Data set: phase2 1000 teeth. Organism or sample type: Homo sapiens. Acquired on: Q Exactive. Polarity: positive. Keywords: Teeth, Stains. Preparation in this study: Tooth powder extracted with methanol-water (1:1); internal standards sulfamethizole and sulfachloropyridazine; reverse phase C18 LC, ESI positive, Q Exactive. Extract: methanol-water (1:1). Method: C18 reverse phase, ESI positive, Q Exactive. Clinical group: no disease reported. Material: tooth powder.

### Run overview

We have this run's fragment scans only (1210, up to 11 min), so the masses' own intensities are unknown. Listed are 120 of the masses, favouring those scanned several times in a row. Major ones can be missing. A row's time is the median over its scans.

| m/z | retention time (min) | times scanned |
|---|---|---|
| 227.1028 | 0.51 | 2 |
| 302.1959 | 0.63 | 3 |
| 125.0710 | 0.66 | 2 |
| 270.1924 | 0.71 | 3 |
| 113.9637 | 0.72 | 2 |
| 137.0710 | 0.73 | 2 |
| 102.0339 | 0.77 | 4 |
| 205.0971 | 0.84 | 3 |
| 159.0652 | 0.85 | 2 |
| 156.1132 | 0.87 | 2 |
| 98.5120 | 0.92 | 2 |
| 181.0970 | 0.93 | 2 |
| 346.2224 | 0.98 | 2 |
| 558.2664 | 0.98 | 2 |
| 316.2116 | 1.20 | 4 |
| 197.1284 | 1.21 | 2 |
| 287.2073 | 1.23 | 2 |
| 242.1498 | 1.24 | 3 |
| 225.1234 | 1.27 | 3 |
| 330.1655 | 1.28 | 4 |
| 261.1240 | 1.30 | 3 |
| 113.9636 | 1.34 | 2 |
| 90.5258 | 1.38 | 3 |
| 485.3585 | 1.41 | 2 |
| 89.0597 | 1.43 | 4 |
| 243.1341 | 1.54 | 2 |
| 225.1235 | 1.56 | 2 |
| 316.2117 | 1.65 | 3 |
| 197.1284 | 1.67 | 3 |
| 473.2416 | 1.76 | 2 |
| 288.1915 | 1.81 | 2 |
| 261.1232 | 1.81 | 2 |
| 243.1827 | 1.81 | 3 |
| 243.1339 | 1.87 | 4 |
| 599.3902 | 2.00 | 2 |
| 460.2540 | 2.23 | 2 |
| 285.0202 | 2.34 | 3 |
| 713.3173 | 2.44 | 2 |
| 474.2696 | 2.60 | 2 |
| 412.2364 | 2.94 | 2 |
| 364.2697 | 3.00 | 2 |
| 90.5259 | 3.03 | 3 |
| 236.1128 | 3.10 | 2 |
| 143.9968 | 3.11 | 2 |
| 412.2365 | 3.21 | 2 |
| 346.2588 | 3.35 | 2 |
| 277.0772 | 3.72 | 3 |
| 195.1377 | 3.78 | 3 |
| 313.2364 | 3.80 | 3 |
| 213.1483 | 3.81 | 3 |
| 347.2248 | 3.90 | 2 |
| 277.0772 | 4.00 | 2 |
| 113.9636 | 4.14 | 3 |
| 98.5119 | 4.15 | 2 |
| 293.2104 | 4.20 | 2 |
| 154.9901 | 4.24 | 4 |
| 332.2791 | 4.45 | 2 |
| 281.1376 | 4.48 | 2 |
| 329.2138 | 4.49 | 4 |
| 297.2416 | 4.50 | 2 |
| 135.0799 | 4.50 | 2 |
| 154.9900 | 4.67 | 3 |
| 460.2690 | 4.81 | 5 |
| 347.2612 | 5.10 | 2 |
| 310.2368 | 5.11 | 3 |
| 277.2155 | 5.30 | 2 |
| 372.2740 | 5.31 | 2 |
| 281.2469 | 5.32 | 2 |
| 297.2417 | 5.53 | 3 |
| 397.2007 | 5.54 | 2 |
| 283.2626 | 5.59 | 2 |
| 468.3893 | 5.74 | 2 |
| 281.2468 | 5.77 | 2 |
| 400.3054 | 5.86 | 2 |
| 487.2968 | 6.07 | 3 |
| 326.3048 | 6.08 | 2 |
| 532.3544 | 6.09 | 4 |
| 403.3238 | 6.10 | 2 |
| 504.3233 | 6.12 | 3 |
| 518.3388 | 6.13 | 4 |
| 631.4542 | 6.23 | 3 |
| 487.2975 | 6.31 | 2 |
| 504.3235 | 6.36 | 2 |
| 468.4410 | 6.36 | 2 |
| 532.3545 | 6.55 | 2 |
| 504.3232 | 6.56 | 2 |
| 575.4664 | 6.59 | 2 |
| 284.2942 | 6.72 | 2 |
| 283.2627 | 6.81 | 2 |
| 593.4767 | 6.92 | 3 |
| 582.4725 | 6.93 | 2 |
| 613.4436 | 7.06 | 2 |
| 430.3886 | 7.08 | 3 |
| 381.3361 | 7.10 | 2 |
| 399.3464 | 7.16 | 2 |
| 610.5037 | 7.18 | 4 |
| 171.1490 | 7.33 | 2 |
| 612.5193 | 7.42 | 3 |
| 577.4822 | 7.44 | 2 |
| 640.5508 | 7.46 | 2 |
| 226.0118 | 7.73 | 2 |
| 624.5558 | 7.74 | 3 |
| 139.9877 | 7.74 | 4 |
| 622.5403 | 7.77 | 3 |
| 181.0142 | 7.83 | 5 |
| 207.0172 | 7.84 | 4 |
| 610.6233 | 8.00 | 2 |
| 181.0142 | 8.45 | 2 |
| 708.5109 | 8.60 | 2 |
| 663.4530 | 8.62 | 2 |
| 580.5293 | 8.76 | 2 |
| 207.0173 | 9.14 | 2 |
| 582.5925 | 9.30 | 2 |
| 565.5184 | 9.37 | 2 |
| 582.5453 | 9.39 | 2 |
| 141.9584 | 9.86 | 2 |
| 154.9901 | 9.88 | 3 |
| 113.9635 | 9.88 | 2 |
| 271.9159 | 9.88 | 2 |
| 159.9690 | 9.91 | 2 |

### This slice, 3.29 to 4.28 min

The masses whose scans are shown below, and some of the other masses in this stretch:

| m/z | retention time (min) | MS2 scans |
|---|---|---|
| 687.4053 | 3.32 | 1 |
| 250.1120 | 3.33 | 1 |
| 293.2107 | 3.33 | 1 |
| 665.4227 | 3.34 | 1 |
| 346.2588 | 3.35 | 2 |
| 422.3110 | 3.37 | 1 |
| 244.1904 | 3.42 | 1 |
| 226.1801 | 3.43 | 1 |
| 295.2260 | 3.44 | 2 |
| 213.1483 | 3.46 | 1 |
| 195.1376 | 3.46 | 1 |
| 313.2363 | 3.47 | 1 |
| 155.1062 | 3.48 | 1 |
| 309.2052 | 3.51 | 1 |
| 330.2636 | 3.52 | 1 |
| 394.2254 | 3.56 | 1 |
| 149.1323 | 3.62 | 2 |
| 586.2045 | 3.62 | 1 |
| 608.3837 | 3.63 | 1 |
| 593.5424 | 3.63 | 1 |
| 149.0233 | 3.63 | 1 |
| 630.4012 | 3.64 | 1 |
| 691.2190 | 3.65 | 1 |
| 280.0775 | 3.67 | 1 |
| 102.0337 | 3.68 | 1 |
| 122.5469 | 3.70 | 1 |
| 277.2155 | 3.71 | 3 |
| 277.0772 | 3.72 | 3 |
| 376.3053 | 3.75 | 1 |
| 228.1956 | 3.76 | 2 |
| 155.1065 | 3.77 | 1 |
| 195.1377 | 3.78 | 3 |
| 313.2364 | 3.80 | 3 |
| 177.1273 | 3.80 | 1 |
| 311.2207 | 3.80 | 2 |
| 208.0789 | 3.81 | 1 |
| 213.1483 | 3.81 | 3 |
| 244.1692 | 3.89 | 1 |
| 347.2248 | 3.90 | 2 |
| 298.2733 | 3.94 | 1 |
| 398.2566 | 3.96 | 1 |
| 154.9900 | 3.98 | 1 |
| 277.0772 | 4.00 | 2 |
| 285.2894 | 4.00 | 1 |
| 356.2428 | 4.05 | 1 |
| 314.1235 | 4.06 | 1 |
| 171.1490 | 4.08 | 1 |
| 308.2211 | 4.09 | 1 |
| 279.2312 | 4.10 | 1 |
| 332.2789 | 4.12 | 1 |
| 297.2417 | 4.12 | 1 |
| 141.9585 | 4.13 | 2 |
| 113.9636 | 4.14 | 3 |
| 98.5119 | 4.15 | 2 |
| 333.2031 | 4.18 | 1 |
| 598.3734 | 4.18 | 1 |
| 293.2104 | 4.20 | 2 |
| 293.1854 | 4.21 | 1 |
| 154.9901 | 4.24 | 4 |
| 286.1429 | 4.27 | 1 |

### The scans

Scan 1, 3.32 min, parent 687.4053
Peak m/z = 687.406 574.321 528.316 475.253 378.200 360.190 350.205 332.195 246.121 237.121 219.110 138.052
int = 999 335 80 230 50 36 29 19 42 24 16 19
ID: Likely formula C33H56N6O8 ([M+Na]+, ion C33H56N6NaO8+). Class: Polypeptides.
Assigned peaks:
138.052 C5H9NNaO2+
219.110 C10H16N2NaO2+
237.121 C10H18N2NaO3+
246.121 C11H17N3NaO2+
687.406 C33H56N6NaO8+ precursor

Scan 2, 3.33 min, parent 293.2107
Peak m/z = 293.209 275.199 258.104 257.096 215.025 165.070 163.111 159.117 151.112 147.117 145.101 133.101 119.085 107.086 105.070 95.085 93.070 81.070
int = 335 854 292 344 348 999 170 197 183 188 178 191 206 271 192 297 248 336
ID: Ion formula C18H29O3+; adduct and structure open.
Assigned peaks:
81.070 C6H9+
93.070 C7H9+
95.085 C7H11+
105.070 C8H9+
107.086 C8H11+
119.085 C9H11+
133.101 C10H13+
145.101 C11H13+
147.117 C11H15+
151.112 C10H15O+
159.117 C12H15+
163.111 C11H15O+
293.209 C18H29O3+ precursor

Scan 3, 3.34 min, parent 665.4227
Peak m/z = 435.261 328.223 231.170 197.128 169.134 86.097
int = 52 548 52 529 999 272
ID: Comes out with scan 1, and the two masses fit one molecule, C33H56N6O8, as [M+Na]+ there and [M+H]+ here. That would make the ion C33H57N6O8+.
Assigned peaks:
86.097 C5H12N+
169.134 C9H17N2O+
197.128 C10H17N2O2+
231.170 C11H23N2O3+
328.223 C16H30N3O4+
435.261 C22H35N4O5+

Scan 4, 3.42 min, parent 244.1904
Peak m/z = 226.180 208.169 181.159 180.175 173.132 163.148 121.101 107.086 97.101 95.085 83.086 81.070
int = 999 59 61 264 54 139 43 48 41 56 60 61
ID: Likely formula C13H25NO3 ([M+H]+, ion C13H26NO3+). Class: Fatty Acyls.
Structure candidates for C13H25NO3 [M+H]+, most likely first:
13-amino-13-oxotridecanoic acid, NC(=O)CCCCCCCCCCCC(=O)O (in silico) (21%)
other (79%)
Assigned peaks:
81.070 C6H9+
83.086 C6H11+
95.085 C7H11+
97.101 C7H13+
107.086 C8H11+
121.101 C9H13+
163.148 C12H19+
173.132 C13H17+
180.175 C12H22N+ loss of CH2O2 + H2O
181.159 C12H21O+ loss of CH5NO2
208.169 C13H22NO+ loss of 2 H2O
226.180 C13H24NO2+ loss of H2O

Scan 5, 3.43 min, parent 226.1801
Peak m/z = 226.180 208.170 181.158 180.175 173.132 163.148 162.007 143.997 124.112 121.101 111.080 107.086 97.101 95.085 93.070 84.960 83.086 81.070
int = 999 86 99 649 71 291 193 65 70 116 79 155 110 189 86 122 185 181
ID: Comes out with scan 4, and the two masses fit one molecule, C13H25NO3, as [M+H]+ there and [M+H-H2O]+ here. So this ion is probably C13H24NO2+.
Assigned peaks:
81.070 C6H9+
83.086 C6H11+
93.070 C7H9+
95.085 C7H11+
97.101 C7H13+
107.086 C8H11+
111.080 C7H11O+
121.101 C9H13+
124.112 C8H14N+
163.148 C12H19+ loss of CH5NO2
173.132 C13H17+ loss of 2 H2O + NH3
180.175 C12H22N+ loss of CH2O2
181.158 C12H21O+ loss of CH3NO
208.170 C13H22NO+ loss of H2O
226.180 C13H24NO2+ precursor

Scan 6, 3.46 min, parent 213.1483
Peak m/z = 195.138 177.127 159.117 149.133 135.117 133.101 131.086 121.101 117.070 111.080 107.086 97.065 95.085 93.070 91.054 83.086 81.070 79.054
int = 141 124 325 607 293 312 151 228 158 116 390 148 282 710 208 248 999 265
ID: Ion formula C12H21O3+; adduct and structure open.
Assigned peaks:
79.054 C6H7+
81.070 C6H9+
83.086 C6H11+
91.054 C7H7+
93.070 C7H9+
95.085 C7H11+
97.065 C6H9O+
107.086 C8H11+
111.080 C7H11O+
117.070 C9H9+
121.101 C9H13+ loss of C3H8O3
131.086 C10H11+
133.101 C10H13+
135.117 C10H15+ loss of C2H6O3
149.133 C11H17+ loss of CH2O2 + H2O
159.117 C12H15+ loss of 3 H2O
177.127 C12H17O+ loss of 2 H2O
195.138 C12H19O2+ loss of H2O

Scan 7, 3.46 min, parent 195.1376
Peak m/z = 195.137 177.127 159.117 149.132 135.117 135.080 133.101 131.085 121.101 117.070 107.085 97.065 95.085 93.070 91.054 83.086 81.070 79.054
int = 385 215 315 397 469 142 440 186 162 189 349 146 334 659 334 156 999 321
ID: Ion formula C12H19O2+; adduct and structure open.
Assigned peaks:
79.054 C6H7+
81.070 C6H9+
83.086 C6H11+
91.054 C7H7+
93.070 C7H9+
95.085 C7H11+
97.065 C6H9O+ loss of C6H10O
107.085 C8H11+ loss of C4H8O2
117.070 C9H9+
121.101 C9H13+ loss of C3H6O2
131.085 C10H11+
133.101 C10H13+ loss of C2H6O2
135.080 C9H11O+ loss of C3H8O
135.117 C10H15+ loss of C2H4O2
149.132 C11H17+ loss of CH2O2
159.117 C12H15+ loss of 2 H2O
177.127 C12H17O+ loss of H2O
195.137 C12H19O2+ precursor

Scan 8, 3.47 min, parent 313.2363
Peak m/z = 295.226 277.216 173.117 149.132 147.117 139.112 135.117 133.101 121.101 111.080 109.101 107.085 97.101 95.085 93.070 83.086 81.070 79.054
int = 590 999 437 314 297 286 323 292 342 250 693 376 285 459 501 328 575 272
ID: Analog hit: FA 18:2;O3 | [M+H-H2O]+ | delta +2.0157 | +H2. Ion formula C18H33O4+. Probably two more hydrogens (a reduced form); the site is not known. The link is tentative.
Assigned peaks:
79.054 C6H7+
81.070 C6H9+
83.086 C6H11+
93.070 C7H9+
95.085 C7H11+
97.101 C7H13+
107.085 C8H11+
109.101 C8H13+
111.080 C7H11O+
121.101 C9H13+
133.101 C10H13+
135.117 C10H15+
139.112 C9H15O+
147.117 C11H15+
149.132 C11H17+
277.216 C18H29O2+ loss of 2 H2O
295.226 C18H31O3+ loss of H2O

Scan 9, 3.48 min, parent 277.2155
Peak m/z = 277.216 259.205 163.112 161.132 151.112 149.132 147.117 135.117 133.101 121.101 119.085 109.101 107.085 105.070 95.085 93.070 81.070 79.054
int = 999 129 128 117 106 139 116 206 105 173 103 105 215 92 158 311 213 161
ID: Ion formula C18H29O2+; adduct and structure open.
Assigned peaks:
79.054 C6H7+
81.070 C6H9+
93.070 C7H9+
95.085 C7H11+
105.070 C8H9+
107.085 C8H11+
109.101 C8H13+
119.085 C9H11+
121.101 C9H13+
133.101 C10H13+
135.117 C10H15+
147.117 C11H15+
149.132 C11H17+
151.112 C10H15O+
161.132 C12H17+
163.112 C11H15O+
259.205 C18H27O+ loss of H2O
277.216 C18H29O2+ precursor

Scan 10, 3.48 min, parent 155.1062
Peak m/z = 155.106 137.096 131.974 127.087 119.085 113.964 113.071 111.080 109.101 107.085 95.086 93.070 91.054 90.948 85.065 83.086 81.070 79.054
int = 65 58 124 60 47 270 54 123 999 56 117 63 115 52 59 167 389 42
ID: Ion formula C9H15O2+; adduct and structure open.
Assigned peaks:
79.054 C6H7+ loss of C3H8O2
81.070 C6H9+ loss of C3H6O2
83.086 C6H11+ loss of C3H4O2
85.065 C5H9O+ loss of C4H6O
91.054 C7H7+
93.070 C7H9+ loss of C2H6O2
95.086 C7H11+ loss of C2H4O2
107.085 C8H11+ loss of CH4O2
109.101 C8H13+ loss of CH2O2
111.080 C7H11O+ loss of C2H4O
119.085 C9H11+ loss of 2 H2O
137.096 C9H13O+ loss of H2O
155.106 C9H15O2+ precursor

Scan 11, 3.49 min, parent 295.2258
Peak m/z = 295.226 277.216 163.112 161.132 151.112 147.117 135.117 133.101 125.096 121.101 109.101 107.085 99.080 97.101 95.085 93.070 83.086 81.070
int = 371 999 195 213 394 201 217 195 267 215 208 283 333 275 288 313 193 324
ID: Ion formula C18H31O3+; adduct and structure open.
Assigned peaks:
81.070 C6H9+
83.086 C6H11+
93.070 C7H9+
95.085 C7H11+
97.101 C7H13+
99.080 C6H11O+
107.085 C8H11+
109.101 C8H13+
121.101 C9H13+
125.096 C8H13O+
133.101 C10H13+
135.117 C10H15+
147.117 C11H15+
151.112 C10H15O+
161.132 C12H17+
163.112 C11H15O+
277.216 C18H29O2+ loss of H2O
295.226 C18H31O3+ precursor

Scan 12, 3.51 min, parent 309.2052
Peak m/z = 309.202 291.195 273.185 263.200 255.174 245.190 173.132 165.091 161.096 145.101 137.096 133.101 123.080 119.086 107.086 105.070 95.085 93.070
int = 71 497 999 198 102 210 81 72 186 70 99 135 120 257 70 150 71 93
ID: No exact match. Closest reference: FA 18:2;O3 ([M+H-H2O]+ 311.2217), shifted by -2.0157 (-H2). Ion formula C18H29O4+. The formula is firmer than the structure.
Assigned peaks:
93.070 C7H9+
95.085 C7H11+
105.070 C8H9+
107.086 C8H11+
119.086 C9H11+
123.080 C8H11O+
133.101 C10H13+
137.096 C9H13O+
145.101 C11H13+
161.096 C11H13O+
173.132 C13H17+
255.174 C18H23O+ loss of 3 H2O
273.185 C18H25O2+ loss of 2 H2O
291.195 C18H27O3+ loss of H2O

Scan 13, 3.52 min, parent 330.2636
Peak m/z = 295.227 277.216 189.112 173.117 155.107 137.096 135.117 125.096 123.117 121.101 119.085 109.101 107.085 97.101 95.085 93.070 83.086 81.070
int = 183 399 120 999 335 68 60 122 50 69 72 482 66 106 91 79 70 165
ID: Ion formula C18H36NO4+; adduct and structure open.
Assigned peaks:
81.070 C6H9+
83.086 C6H11+
93.070 C7H9+
95.085 C7H11+
97.101 C7H13+
107.085 C8H11+
109.101 C8H13+
119.085 C9H11+
121.101 C9H13+
123.117 C9H15+
125.096 C8H13O+
135.117 C10H15+
137.096 C9H13O+
155.107 C9H15O2+
173.117 C9H17O3+
189.112 C9H17O4+
277.216 C18H29O2+ loss of 2 H2O + NH3
295.227 C18H31O3+ loss of H2O + NH3

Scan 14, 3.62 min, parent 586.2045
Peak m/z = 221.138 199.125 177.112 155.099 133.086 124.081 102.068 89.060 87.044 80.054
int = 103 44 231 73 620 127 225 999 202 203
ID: Low-mass fragments fit 133.086 C6H13O3+, 89.060 C4H9O2+, 87.044 C4H7O2+. No confident formula. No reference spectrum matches.

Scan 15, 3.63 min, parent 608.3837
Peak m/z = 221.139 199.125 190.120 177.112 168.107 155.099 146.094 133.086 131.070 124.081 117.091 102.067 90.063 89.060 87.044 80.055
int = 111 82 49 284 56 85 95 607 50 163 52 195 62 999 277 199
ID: [M+NH4]+ of C26H54O14: HO-PEG13-OH, OCCOCCOCCOCCOCCOCCOCCOCCOCCOCCOCCOCCOCCO. Class: Organooxygen compounds.
Structure candidates for C26H54O14 [M+NH4]+, most likely first:
HO-PEG13-OH, OCCOCCOCCOCCOCCOCCOCCOCCOCCOCCOCCOCCOCCO (93%)
other (7%)
Assigned peaks:
87.044 C4H7O2+
89.060 C4H9O2+
117.091 C6H13O2+
131.070 C6H11O3+
133.086 C6H13O3+
177.112 C8H17O4+
221.139 C10H21O5+

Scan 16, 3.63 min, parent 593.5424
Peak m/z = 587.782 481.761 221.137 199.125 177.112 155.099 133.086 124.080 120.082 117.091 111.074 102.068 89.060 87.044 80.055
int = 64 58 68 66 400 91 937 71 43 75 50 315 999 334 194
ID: Low-mass fragments fit 89.060 C4H9O2+, 87.044 C4H7O2+. No confident formula. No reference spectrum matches.

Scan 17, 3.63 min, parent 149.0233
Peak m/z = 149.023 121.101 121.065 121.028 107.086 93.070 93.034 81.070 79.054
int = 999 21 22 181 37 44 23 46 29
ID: Ion formula C8H5O3+; adduct and structure open.
Assigned peaks:
93.034 C6H5O+ loss of C2O2
121.028 C7H5O2+ loss of CO
149.023 C8H5O3+ precursor

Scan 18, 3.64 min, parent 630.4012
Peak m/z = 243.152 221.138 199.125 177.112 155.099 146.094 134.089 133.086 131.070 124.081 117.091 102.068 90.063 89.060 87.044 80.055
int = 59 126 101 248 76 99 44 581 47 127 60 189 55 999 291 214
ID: Low-mass fragments fit 117.091 C6H13O2+, 89.060 C4H9O2+, 87.044 C4H7O2+. No confident formula. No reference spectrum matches.

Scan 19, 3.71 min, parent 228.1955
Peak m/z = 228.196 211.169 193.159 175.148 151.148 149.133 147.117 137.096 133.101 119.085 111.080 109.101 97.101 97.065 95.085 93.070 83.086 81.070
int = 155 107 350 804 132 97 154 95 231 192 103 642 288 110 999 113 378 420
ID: Ion formula C13H26NO2+; adduct and structure open. Class: Fatty Acyls.
Assigned peaks:
81.070 C6H9+
83.086 C6H11+
93.070 C7H9+
95.085 C7H11+
97.065 C6H9O+
97.101 C7H13+
109.101 C8H13+
111.080 C7H11O+
119.085 C9H11+
133.101 C10H13+
147.117 C11H15+
149.133 C11H17+
151.148 C11H19+ loss of C2H7NO2
175.148 C13H19+ loss of 2 H2O + NH3
193.159 C13H21O+ loss of H2O + NH3
211.169 C13H23O2+ loss of NH3
228.196 C13H26NO2+ precursor

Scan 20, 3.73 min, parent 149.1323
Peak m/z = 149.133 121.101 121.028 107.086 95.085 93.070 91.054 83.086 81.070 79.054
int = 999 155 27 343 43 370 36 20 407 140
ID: Ion formula C11H17+; adduct and structure open.
Assigned peaks:
79.054 C6H7+ loss of C5H10
81.070 C6H9+ loss of C5H8
83.086 C6H11+ loss of C5H6
91.054 C7H7+ loss of C4H10
93.070 C7H9+ loss of C4H8
95.085 C7H11+ loss of C4H6
107.086 C8H11+ loss of C3H6
121.101 C9H13+ loss of C2H4
149.133 C11H17+ precursor

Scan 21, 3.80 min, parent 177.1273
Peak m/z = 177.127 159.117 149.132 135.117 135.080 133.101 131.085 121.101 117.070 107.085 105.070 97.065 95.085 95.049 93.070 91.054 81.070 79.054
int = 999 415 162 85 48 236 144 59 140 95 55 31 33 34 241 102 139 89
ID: Ion formula C12H17O+; adduct and structure open.
Assigned peaks:
79.054 C6H7+ loss of C6H10O
81.070 C6H9+ loss of C6H8O
91.054 C7H7+ loss of C5H10O
93.070 C7H9+ loss of C5H8O
95.049 C6H7O+ loss of C6H10
95.085 C7H11+ loss of C5H6O
97.065 C6H9O+ loss of C6H8
105.070 C8H9+ loss of C4H8O
107.085 C8H11+ loss of C4H6O
117.070 C9H9+ loss of C3H8O
121.101 C9H13+ loss of C3H4O
131.085 C10H11+ loss of C2H6O
133.101 C10H13+ loss of C2H4O
135.080 C9H11O+ loss of C3H6
135.117 C10H15+ loss of C2H2O
149.132 C11H17+ loss of CO
159.117 C12H15+ loss of H2O
177.127 C12H17O+ precursor

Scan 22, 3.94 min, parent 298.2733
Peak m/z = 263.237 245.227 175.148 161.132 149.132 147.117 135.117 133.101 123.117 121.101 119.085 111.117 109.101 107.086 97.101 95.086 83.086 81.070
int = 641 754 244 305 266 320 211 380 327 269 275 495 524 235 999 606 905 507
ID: Ion formula C18H36NO2+; adduct and structure open.
Assigned peaks:
81.070 C6H9+
83.086 C6H11+
95.086 C7H11+
97.101 C7H13+
107.086 C8H11+
109.101 C8H13+
111.117 C8H15+
119.085 C9H11+
121.101 C9H13+
123.117 C9H15+
133.101 C10H13+
135.117 C10H15+
147.117 C11H15+
149.132 C11H17+
161.132 C12H17+
245.227 C18H29+ loss of 2 H2O + NH3
263.237 C18H31O+ loss of H2O + NH3

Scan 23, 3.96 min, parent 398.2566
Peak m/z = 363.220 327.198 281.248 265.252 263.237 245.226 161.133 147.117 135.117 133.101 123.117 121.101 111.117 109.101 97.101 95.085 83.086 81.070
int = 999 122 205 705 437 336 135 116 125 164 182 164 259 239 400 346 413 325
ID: Losses from the precursor: H2O + NH3 to 363.220. Low-mass fragments fit 161.133 C12H17+, 147.117 C11H15+, 135.117 C10H15+, 133.101 C10H13+, 123.117 C9H15+, 121.101 C9H13+, 111.117 C8H15+, 109.101 C8H13+, 97.101 C7H13+, 95.085 C7H11+, 83.086 C6H11+, 81.070 C6H9+. No confident formula. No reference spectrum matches.

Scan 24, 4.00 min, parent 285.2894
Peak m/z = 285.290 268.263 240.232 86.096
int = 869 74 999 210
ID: Likely formula C17H36N2O ([M+H]+, ion C17H37N2O+).
Assigned peaks:
86.096 C5H12N+
240.232 C15H30NO+ loss of C2H7N
268.263 C17H34NO+ loss of NH3
285.290 C17H37N2O+ precursor

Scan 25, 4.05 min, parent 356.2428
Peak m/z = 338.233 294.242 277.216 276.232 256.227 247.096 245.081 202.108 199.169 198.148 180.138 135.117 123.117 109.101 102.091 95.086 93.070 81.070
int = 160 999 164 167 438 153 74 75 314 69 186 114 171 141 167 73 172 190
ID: Likely formula C19H33NO5 ([M+H]+, ion C19H34NO5+).
Assigned peaks:
81.070 C6H9+
93.070 C7H9+
95.086 C7H11+
102.091 C5H12NO+
109.101 C8H13+
123.117 C9H15+
135.117 C10H15+
180.138 C11H18NO+
198.148 C11H20NO2+
199.169 C12H23O2+
202.108 C9H16NO4+
256.227 C15H30NO2+
276.232 C18H30NO+ loss of CH4O4
277.216 C18H29O2+ loss of CH5NO3
294.242 C18H32NO2+ loss of CH2O3
338.233 C19H32NO4+ loss of H2O

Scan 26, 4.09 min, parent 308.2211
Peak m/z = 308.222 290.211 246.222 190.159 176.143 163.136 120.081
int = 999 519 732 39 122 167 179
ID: Likely formula C18H29NO3 ([M+H]+, ion C18H30NO3+).
Assigned peaks:
120.081 C8H10N+
163.136 C11H17N+•
176.143 C12H18N+
190.159 C13H20N+
246.222 C17H28N+ loss of CH2O3
290.211 C18H28NO2+ loss of H2O
308.222 C18H30NO3+ precursor

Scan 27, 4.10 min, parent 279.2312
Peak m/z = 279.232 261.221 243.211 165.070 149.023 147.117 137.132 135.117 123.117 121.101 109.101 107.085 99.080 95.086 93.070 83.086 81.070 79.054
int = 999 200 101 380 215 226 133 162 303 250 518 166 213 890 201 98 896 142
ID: Ion formula C18H31O2+; adduct and structure open. Class: Fatty Acyls. May be an in-source fragment.
Assigned peaks:
79.054 C6H7+
81.070 C6H9+
83.086 C6H11+
93.070 C7H9+
95.086 C7H11+
99.080 C6H11O+
107.085 C8H11+
109.101 C8H13+
121.101 C9H13+
123.117 C9H15+
135.117 C10H15+
137.132 C10H17+
147.117 C11H15+
243.211 C18H27+ loss of 2 H2O
261.221 C18H29O+ loss of H2O
279.232 C18H31O2+ precursor

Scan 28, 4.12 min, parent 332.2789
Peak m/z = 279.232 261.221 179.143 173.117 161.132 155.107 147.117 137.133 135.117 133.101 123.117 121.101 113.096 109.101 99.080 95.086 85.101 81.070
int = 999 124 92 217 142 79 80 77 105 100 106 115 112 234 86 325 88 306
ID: Likely formula C18H34O4 ([M+NH4]+, ion C18H38NO4+).
Assigned peaks:
81.070 C6H9+
85.101 C6H13+
95.086 C7H11+
99.080 C6H11O+
109.101 C8H13+
113.096 C7H13O+
121.101 C9H13+
123.117 C9H15+
133.101 C10H13+
135.117 C10H15+
137.133 C10H17+
147.117 C11H15+
155.107 C9H15O2+
161.132 C12H17+
173.117 C9H17O3+
179.143 C12H19O+
261.221 C18H29O+
279.232 C18H31O2+ loss of 2 H2O + NH3

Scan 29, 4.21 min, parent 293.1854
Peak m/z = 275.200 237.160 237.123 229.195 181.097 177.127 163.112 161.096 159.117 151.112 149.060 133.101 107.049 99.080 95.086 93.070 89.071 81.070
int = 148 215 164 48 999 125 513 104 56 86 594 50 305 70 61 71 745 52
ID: Likely formula C16H24N2O3 ([M+H]+, ion C16H25N2O3+). Class: Benzene and substituted derivatives.
Structure candidates for C16H24N2O3 [M+H]+, most likely first:
CCC(=O)NNC(=O)CCc1ccc(O)c(C(C)(C)C)c1 (in silico) (19%)
other (81%)
Assigned peaks:
81.070 C6H9+
89.071 C3H9N2O+
93.070 C7H9+
95.086 C7H11+
99.080 C6H11O+
107.049 C7H7O+
133.101 C10H13+
149.060 C9H9O2+
151.112 C10H15O+
159.117 C12H15+
161.096 C11H13O+
163.112 C11H15O+
177.127 C12H17O+
181.097 C9H13N2O2+
237.123 C12H17N2O3+ loss of C4H8
237.160 C13H21N2O2+ loss of C3H4O

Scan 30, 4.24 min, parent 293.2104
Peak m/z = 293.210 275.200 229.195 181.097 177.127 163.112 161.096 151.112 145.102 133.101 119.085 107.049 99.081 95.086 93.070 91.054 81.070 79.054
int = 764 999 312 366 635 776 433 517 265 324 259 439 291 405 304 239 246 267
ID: Ion formula C18H29O3+; adduct and structure open.
Assigned peaks:
79.054 C6H7+
81.070 C6H9+
91.054 C7H7+
93.070 C7H9+
95.086 C7H11+
99.081 C6H11O+
107.049 C7H7O+
119.085 C9H11+
133.101 C10H13+
145.102 C11H13+
151.112 C10H15O+
161.096 C11H13O+
163.112 C11H15O+
177.127 C12H17O+
229.195 C17H25+ loss of CH2O2 + H2O
275.200 C18H27O2+ loss of H2O
293.210 C18H29O3+ precursor

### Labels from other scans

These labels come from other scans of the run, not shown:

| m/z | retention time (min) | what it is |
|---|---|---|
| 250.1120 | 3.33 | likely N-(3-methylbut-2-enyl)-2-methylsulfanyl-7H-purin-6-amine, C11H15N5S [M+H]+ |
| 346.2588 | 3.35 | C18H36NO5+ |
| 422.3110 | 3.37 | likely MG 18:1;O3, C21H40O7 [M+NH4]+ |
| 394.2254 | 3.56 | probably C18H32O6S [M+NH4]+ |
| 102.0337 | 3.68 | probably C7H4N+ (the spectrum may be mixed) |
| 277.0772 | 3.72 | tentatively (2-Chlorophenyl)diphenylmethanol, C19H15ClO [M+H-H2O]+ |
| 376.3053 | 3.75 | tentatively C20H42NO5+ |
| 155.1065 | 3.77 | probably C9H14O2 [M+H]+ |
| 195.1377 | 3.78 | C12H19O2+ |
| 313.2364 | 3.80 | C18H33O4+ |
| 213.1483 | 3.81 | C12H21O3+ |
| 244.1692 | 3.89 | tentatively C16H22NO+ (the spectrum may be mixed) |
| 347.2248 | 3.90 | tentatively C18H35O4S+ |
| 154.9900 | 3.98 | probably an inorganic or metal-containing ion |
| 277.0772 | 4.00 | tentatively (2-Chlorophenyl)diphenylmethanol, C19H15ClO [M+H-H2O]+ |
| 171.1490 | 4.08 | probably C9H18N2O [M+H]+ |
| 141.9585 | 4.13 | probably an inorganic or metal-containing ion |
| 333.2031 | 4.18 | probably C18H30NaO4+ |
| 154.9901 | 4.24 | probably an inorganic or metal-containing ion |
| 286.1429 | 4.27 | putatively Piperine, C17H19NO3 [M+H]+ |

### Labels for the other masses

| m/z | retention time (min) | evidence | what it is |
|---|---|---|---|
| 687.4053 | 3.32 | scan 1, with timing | probably [M+Na]+ of the molecule that gives 665.4227 (C33H56N6O8) |
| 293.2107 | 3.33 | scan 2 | C18H29O3+ |
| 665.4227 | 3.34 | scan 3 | probably C33H56N6O8 [M+H]+ |
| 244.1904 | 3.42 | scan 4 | probably C13H25NO3 [M+H]+ |
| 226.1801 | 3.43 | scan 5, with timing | probably [M+H-H2O]+ of the molecule that gives 244.1904 (C13H25NO3) |
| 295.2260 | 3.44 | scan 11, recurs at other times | C18H31O3+ (perhaps background, or a peak's tail) |
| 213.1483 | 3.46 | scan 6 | C12H21O3+ |
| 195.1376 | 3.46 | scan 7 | C12H19O2+ |
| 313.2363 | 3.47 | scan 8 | C18H33O4+ |
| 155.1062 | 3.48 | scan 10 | C9H15O2+ |
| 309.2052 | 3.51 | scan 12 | C18H29O4+ |
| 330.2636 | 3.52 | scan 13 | C18H36NO4+ |
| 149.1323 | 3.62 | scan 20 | C11H17+ |
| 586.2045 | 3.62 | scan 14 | no label |
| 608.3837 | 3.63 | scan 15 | HO-PEG13-OH, C26H54O14 [M+NH4]+, usually a lab contaminant |
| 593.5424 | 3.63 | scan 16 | no label |
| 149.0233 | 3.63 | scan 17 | C8H5O3+ |
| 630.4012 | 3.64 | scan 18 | no label |
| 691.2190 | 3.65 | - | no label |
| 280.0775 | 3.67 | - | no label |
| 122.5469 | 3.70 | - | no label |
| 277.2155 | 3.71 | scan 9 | C18H29O2+ |
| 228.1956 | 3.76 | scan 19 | C13H26NO2+ |
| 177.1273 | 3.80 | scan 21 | C12H17O+ |
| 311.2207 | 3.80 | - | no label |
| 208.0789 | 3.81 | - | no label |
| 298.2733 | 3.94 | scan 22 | C18H36NO2+ |
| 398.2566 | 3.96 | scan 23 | no label |
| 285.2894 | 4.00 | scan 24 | probably C17H36N2O [M+H]+ |
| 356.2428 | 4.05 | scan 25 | probably C19H33NO5 [M+H]+ |
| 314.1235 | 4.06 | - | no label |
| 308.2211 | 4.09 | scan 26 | probably C18H29NO3 [M+H]+ |
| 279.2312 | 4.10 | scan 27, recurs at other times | C18H31O2+ (perhaps background, or a peak's tail) |
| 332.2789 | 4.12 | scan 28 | probably C18H34O4 [M+NH4]+ |
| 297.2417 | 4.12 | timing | probably [M+H-H2O]+ of the molecule that gives 332.2789 (C18H34O4) |
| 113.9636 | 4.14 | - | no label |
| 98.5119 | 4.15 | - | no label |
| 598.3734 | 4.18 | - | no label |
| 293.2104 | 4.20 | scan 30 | C18H29O3+ |
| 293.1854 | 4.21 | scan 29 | probably C16H24N2O3 [M+H]+ |

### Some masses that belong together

- At 3.34 min, 2 masses probably come from one molecule, C33H56N6O8: 665.4227 [M+H]+ and 687.4053 [M+Na]+.
- At 3.42 min, 2 masses probably come from one molecule, C13H25NO3: 244.1904 [M+H]+ and 226.1801 [M+H-H2O]+.
- At 4.12 min, 2 masses probably come from one molecule, C18H34O4: 332.2789 [M+NH4]+ and 297.2417 [M+H-H2O]+.